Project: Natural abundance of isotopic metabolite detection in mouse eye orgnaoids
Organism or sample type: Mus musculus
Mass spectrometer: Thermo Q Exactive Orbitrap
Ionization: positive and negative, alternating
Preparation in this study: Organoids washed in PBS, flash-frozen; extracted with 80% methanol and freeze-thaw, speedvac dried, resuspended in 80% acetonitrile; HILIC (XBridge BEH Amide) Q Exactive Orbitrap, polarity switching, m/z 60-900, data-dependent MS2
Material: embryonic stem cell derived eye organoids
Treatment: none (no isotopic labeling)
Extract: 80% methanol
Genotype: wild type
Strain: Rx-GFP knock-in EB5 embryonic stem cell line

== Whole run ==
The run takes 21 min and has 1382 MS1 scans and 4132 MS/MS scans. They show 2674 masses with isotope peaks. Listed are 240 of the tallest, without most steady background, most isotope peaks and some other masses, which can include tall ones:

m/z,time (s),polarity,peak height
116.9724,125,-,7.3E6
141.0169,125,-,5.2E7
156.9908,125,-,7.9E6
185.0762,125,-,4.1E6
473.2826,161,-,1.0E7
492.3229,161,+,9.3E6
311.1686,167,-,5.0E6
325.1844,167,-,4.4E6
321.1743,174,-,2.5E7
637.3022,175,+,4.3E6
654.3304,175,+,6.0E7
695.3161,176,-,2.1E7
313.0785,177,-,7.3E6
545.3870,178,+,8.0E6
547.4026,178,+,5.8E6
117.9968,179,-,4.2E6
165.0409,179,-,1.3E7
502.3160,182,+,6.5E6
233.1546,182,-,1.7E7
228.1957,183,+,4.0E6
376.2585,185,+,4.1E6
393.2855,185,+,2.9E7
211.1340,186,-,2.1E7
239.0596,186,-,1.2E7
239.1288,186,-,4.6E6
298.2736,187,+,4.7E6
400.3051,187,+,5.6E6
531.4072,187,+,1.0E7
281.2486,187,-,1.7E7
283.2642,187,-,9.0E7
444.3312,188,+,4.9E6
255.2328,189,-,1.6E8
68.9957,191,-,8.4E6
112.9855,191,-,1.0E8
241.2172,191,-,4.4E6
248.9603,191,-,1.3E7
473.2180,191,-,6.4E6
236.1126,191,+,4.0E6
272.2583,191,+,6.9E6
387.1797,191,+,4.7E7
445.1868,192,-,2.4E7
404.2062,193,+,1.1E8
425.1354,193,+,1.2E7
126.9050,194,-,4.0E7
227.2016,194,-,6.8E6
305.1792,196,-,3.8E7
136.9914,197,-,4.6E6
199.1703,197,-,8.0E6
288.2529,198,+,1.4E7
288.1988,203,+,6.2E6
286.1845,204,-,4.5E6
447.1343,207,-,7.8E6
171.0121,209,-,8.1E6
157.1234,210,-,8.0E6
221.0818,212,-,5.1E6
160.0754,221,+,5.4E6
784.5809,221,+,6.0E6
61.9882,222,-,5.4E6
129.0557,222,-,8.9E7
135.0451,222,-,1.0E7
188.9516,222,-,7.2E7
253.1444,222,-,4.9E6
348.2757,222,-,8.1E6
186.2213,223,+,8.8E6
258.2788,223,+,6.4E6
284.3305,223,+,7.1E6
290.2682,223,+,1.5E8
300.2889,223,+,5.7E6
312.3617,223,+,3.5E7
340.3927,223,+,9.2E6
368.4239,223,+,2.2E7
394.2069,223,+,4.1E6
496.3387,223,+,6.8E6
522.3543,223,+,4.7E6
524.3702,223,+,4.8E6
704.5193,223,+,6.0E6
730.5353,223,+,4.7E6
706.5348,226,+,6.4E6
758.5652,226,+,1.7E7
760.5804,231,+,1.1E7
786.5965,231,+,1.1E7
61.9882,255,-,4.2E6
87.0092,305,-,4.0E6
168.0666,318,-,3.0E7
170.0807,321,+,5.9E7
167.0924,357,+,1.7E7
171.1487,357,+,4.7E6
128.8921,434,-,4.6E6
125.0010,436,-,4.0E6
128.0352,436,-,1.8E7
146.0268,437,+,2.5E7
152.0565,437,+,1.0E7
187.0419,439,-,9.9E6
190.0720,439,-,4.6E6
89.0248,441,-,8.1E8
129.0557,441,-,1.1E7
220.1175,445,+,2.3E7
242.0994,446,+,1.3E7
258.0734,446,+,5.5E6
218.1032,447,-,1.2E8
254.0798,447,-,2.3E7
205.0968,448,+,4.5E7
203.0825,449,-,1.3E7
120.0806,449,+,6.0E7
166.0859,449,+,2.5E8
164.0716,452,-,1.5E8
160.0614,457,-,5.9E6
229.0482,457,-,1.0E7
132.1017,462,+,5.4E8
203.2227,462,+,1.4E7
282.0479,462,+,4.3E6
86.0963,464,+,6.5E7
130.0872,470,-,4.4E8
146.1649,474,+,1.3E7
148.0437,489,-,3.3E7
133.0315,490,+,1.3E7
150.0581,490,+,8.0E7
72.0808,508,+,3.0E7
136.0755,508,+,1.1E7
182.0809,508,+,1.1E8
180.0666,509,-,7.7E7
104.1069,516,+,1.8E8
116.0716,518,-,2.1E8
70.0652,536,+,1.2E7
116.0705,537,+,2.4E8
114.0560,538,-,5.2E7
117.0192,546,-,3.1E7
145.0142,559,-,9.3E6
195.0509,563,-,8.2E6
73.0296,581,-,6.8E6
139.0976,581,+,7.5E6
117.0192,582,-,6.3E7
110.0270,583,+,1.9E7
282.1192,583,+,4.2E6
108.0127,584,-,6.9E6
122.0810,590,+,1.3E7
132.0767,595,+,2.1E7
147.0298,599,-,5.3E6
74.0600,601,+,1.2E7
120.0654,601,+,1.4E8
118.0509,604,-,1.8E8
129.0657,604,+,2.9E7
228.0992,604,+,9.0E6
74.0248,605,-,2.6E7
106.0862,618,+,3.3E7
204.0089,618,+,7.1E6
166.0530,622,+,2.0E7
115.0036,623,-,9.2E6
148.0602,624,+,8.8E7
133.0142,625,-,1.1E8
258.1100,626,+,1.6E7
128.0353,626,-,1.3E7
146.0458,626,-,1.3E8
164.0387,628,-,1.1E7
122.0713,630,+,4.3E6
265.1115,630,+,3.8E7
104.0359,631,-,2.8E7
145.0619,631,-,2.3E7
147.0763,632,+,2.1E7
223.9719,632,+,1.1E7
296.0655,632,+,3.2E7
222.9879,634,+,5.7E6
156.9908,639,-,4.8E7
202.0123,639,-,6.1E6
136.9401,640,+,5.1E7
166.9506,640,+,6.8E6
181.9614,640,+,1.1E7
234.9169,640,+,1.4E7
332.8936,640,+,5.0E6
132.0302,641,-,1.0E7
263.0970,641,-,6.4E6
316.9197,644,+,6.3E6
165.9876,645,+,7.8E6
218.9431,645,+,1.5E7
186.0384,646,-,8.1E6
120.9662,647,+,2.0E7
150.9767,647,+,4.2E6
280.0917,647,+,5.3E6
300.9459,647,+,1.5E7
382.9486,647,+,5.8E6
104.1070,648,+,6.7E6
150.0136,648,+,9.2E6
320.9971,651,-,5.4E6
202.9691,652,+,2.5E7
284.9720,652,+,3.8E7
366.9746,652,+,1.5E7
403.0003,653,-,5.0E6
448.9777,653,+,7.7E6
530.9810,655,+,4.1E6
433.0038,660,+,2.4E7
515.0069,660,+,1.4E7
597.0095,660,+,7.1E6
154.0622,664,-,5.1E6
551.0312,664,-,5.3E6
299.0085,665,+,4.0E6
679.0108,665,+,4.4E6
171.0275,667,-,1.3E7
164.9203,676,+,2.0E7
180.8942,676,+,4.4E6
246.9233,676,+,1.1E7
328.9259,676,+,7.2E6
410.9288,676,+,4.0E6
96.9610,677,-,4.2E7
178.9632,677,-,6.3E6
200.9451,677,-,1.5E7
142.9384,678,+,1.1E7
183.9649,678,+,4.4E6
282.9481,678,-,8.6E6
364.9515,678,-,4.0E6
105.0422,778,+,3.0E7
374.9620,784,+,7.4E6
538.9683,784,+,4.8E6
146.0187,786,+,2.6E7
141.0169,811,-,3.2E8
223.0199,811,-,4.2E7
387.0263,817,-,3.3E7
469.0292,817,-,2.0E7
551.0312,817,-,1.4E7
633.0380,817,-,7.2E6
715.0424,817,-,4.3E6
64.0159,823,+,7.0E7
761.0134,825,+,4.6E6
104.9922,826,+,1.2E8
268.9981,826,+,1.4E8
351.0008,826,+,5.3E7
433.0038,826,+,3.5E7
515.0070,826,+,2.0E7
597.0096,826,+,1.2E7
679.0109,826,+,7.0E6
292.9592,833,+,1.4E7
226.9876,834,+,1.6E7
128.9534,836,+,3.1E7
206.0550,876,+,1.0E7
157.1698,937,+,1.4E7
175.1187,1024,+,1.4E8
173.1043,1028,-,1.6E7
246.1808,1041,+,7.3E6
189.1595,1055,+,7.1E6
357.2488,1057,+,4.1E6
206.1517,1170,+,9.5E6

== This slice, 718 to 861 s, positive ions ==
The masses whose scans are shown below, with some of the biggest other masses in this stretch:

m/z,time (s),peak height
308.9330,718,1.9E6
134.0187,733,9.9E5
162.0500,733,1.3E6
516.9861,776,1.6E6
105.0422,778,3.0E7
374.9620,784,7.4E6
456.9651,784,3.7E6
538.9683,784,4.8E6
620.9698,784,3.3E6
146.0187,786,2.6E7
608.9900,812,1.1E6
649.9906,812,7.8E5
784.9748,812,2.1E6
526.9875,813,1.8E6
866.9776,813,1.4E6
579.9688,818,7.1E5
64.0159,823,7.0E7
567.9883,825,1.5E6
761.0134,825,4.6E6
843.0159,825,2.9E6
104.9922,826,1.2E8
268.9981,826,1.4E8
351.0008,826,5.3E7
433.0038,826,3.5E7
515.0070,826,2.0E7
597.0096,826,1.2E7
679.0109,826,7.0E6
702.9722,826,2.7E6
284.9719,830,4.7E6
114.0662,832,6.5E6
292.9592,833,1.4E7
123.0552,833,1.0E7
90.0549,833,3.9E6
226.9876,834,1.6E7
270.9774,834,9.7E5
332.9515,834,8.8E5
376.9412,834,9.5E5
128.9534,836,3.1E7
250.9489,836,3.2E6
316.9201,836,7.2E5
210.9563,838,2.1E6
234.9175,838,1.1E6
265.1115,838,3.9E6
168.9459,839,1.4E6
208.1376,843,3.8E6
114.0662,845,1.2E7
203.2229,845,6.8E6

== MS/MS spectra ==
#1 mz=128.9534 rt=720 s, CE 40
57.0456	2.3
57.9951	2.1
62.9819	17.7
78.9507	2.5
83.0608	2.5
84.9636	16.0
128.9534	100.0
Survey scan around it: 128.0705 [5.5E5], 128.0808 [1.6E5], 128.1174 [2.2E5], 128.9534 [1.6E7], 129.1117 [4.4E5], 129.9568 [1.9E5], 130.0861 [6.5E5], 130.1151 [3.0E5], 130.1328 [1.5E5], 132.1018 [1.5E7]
Likely inorganic or metal-containing ion.

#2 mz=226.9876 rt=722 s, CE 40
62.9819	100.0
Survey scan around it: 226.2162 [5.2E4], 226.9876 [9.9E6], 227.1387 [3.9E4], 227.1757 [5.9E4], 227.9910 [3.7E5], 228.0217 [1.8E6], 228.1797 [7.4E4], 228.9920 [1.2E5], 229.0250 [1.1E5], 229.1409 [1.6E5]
Reads as salt cluster ion (C4H7O5Na4+).

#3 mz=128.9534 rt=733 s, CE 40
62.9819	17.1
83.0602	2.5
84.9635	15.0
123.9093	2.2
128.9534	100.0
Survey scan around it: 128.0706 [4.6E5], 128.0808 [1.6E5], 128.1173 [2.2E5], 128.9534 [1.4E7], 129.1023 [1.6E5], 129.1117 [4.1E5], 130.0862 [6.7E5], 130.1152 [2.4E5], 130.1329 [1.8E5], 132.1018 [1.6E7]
Likely inorganic or metal-containing ion.

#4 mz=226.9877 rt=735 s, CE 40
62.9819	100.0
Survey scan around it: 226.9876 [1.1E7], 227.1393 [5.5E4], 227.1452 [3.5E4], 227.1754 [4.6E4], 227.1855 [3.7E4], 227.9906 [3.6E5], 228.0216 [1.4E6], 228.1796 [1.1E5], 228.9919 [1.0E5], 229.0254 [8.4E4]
Reads as salt cluster ion (C4H7O5Na4+).

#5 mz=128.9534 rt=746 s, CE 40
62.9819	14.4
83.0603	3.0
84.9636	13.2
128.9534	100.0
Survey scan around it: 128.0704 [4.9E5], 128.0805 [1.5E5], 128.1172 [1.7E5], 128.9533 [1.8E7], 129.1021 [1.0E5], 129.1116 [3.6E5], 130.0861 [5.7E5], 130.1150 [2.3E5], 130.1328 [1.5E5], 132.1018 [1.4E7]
Likely inorganic or metal-containing ion.

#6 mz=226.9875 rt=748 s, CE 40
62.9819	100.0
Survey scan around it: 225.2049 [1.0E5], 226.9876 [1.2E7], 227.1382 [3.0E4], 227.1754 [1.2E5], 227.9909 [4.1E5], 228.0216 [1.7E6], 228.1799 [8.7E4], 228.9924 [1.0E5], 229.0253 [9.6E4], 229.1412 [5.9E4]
Reads as salt cluster ion (C4H7O5Na4+).

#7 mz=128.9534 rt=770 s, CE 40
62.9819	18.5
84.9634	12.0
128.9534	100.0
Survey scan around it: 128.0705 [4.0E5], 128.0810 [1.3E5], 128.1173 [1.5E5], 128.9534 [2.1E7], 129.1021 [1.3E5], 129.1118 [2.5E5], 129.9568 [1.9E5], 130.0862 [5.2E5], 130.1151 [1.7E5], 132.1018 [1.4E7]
Likely inorganic or metal-containing ion. This scan alone may not settle the call.

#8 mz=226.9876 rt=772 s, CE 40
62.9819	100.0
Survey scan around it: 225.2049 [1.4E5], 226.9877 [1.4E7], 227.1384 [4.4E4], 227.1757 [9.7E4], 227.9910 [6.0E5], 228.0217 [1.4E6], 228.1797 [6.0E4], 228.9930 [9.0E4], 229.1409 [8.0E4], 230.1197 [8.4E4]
Reads as salt cluster ion (C4H7O5Na4+).

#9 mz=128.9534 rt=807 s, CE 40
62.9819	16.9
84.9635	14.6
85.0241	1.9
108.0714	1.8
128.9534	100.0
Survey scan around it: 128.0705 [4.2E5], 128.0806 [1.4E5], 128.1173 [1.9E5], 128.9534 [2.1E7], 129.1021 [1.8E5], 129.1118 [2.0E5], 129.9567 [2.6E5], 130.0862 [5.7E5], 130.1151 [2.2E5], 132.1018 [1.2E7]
Likely inorganic or metal-containing ion.

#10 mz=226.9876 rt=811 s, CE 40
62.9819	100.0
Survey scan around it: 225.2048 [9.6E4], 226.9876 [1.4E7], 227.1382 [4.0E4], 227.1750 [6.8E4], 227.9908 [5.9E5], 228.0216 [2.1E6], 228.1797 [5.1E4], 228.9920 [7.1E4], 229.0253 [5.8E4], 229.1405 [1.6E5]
Reads as salt cluster ion (C4H7O5Na4+). This scan alone may not settle the call.

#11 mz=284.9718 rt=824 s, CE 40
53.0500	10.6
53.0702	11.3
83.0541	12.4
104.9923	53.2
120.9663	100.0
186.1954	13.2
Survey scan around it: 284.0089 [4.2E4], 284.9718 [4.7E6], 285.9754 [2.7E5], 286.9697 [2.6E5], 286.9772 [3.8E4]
Reads as salt cluster ion (C4H9O8PNa3+). This scan alone may not settle the call.

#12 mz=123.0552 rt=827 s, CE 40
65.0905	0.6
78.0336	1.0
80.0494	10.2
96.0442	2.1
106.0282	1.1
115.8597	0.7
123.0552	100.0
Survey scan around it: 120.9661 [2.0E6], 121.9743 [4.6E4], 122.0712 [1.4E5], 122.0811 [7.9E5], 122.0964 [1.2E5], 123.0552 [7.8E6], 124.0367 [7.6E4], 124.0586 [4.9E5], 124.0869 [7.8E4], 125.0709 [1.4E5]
Tentatively Nicotinamide, NC(=O)c1cccnc1 (C6H6N2O, [M+H]+). Class: Pyridines and derivatives.
Annotated peaks:
  123.0552 C6H7N2O+ precursor
  106.0282 C6H4NO+ (loss of NH3)
  96.0442 C5H6NO+ (loss of HCN)
  80.0494 C5H6N+ (loss of HNCO)
  78.0336 C5H4N+ (loss of CH3NO)
Ranked candidates for C6H6N2O [M+H]+:
  Nicotinamide, NC(=O)c1cccnc1, p=61%
  not listed, p=39%

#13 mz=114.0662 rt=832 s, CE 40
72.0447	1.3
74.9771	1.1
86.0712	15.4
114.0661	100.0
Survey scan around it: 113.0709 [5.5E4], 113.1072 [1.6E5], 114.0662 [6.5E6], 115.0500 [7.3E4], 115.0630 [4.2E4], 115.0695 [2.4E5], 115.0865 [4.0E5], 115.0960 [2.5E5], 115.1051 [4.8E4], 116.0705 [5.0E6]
Ion C4H8N3O+, likely [M+H]+ of C4H7N3O; structure open.
Annotated peaks:
  114.0661 C4H8N3O+ precursor
  86.0712 C3H8N3+ (loss of CO)
  72.0447 C3H6NO+ (loss of CH2N2)
Ranked candidates for C4H7N3O [M+H]+:
  Creatinine, CN1CC(=O)NC1=N, p=27%
  not listed, p=73%

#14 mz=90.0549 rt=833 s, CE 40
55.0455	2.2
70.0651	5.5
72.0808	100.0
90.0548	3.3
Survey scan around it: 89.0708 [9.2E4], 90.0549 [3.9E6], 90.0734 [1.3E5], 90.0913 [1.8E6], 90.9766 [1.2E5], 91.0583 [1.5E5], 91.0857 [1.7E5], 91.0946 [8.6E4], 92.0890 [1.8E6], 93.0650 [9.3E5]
Ion formula probably C3H8NO2+. Much of the strong signal is not assigned to this ion.

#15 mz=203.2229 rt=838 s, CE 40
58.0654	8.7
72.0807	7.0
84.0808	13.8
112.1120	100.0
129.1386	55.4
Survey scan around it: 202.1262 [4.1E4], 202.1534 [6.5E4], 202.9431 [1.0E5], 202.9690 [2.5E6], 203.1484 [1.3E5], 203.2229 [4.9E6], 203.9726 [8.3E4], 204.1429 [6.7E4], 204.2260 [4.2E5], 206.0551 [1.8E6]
Ion formula C10H27N4+; adduct and structure open. Much of the strong signal is not assigned to this ion.

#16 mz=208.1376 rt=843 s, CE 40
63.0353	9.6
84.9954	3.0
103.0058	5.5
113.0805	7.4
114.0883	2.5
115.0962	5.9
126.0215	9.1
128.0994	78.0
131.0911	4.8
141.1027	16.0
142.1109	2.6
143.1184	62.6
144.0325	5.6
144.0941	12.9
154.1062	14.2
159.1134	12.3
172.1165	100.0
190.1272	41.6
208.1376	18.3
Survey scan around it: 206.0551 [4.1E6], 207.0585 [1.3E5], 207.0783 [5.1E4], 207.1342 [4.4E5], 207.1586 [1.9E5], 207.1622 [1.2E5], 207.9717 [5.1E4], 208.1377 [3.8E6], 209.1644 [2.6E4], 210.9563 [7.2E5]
Losses from the precursor: H2O to 190.1272, 2 H2O to 172.1165, 3 H2O to 154.1062. Formula: undetermined. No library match.

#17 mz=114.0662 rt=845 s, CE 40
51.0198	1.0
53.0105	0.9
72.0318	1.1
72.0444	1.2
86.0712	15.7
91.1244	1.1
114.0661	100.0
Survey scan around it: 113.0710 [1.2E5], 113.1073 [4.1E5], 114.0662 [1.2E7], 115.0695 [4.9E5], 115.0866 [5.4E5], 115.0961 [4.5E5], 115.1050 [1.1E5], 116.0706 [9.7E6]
Ion C4H8N3O+, likely [M+H]+ of C4H7N3O; structure open.
Annotated peaks:
  114.0661 C4H8N3O+ precursor
  86.0712 C3H8N3+ (loss of CO)
  72.0444 C3H6NO+ (loss of CH2N2)
Ranked candidates for C4H7N3O [M+H]+:
  Creatinine, Cn1cc(O)nc1N, p=17%
  not listed, p=83%

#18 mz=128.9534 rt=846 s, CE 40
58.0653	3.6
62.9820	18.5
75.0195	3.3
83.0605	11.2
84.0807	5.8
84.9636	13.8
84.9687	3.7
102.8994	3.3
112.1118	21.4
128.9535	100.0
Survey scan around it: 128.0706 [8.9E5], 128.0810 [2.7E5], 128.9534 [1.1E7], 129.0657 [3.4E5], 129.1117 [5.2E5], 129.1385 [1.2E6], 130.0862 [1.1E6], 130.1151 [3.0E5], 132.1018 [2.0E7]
Likely inorganic or metal-containing ion. This scan alone may not settle the call.

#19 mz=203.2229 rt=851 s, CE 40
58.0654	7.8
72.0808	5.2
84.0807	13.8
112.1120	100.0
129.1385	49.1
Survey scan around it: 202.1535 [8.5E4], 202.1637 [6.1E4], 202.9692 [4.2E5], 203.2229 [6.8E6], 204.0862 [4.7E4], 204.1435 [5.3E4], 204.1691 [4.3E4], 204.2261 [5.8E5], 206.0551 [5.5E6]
Ion formula C10H27N4+; adduct and structure open. Much of the strong signal is not assigned to this ion.

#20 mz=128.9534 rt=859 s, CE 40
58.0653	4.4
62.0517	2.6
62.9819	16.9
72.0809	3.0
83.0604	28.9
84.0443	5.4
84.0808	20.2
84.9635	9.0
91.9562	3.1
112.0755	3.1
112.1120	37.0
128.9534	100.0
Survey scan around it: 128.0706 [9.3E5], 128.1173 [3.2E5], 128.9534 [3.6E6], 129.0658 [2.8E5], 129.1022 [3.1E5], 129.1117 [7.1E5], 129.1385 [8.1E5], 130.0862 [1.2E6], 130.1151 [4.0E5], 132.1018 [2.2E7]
Likely inorganic or metal-containing ion. This scan alone may not settle the call.

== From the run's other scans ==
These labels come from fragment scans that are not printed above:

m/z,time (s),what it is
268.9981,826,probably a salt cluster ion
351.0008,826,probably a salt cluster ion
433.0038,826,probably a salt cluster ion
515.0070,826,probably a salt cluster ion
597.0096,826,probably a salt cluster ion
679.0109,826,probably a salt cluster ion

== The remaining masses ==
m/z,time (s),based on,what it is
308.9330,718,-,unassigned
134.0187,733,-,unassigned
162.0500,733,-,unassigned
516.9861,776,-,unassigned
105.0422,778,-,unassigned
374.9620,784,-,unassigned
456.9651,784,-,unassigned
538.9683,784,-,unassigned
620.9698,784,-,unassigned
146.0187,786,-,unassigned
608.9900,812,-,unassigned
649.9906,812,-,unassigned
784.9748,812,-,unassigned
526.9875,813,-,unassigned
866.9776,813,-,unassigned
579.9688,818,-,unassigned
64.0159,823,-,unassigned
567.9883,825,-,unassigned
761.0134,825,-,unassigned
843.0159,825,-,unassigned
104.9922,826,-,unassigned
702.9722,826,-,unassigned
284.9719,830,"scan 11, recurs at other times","probably a salt cluster ion (perhaps background, or a peak's tail)"
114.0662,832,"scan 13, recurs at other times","probably C4H7N3O [M+H]+ (perhaps background, or a peak's tail)"
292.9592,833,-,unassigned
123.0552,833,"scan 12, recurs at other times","tentatively Nicotinamide, C6H6N2O [M+H]+ (perhaps background, or a peak's tail)"
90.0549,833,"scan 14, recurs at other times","tentatively C3H8NO2+ (the spectrum may be mixed) (perhaps background, or a peak's tail)"
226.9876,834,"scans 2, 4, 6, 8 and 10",probably a salt cluster ion
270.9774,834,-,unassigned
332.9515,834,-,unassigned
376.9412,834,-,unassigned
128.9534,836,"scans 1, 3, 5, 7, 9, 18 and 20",probably an inorganic or metal-containing ion
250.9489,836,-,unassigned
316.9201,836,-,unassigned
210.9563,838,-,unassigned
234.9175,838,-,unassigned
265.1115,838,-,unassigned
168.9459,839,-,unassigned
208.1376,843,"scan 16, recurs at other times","unassigned (perhaps background, or a peak's tail)"
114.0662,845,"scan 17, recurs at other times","probably C4H7N3O [M+H]+ (perhaps background, or a peak's tail)"
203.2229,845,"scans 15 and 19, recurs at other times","probably C10H27N4+ (the spectrum may be mixed) (perhaps background, or a peak's tail)"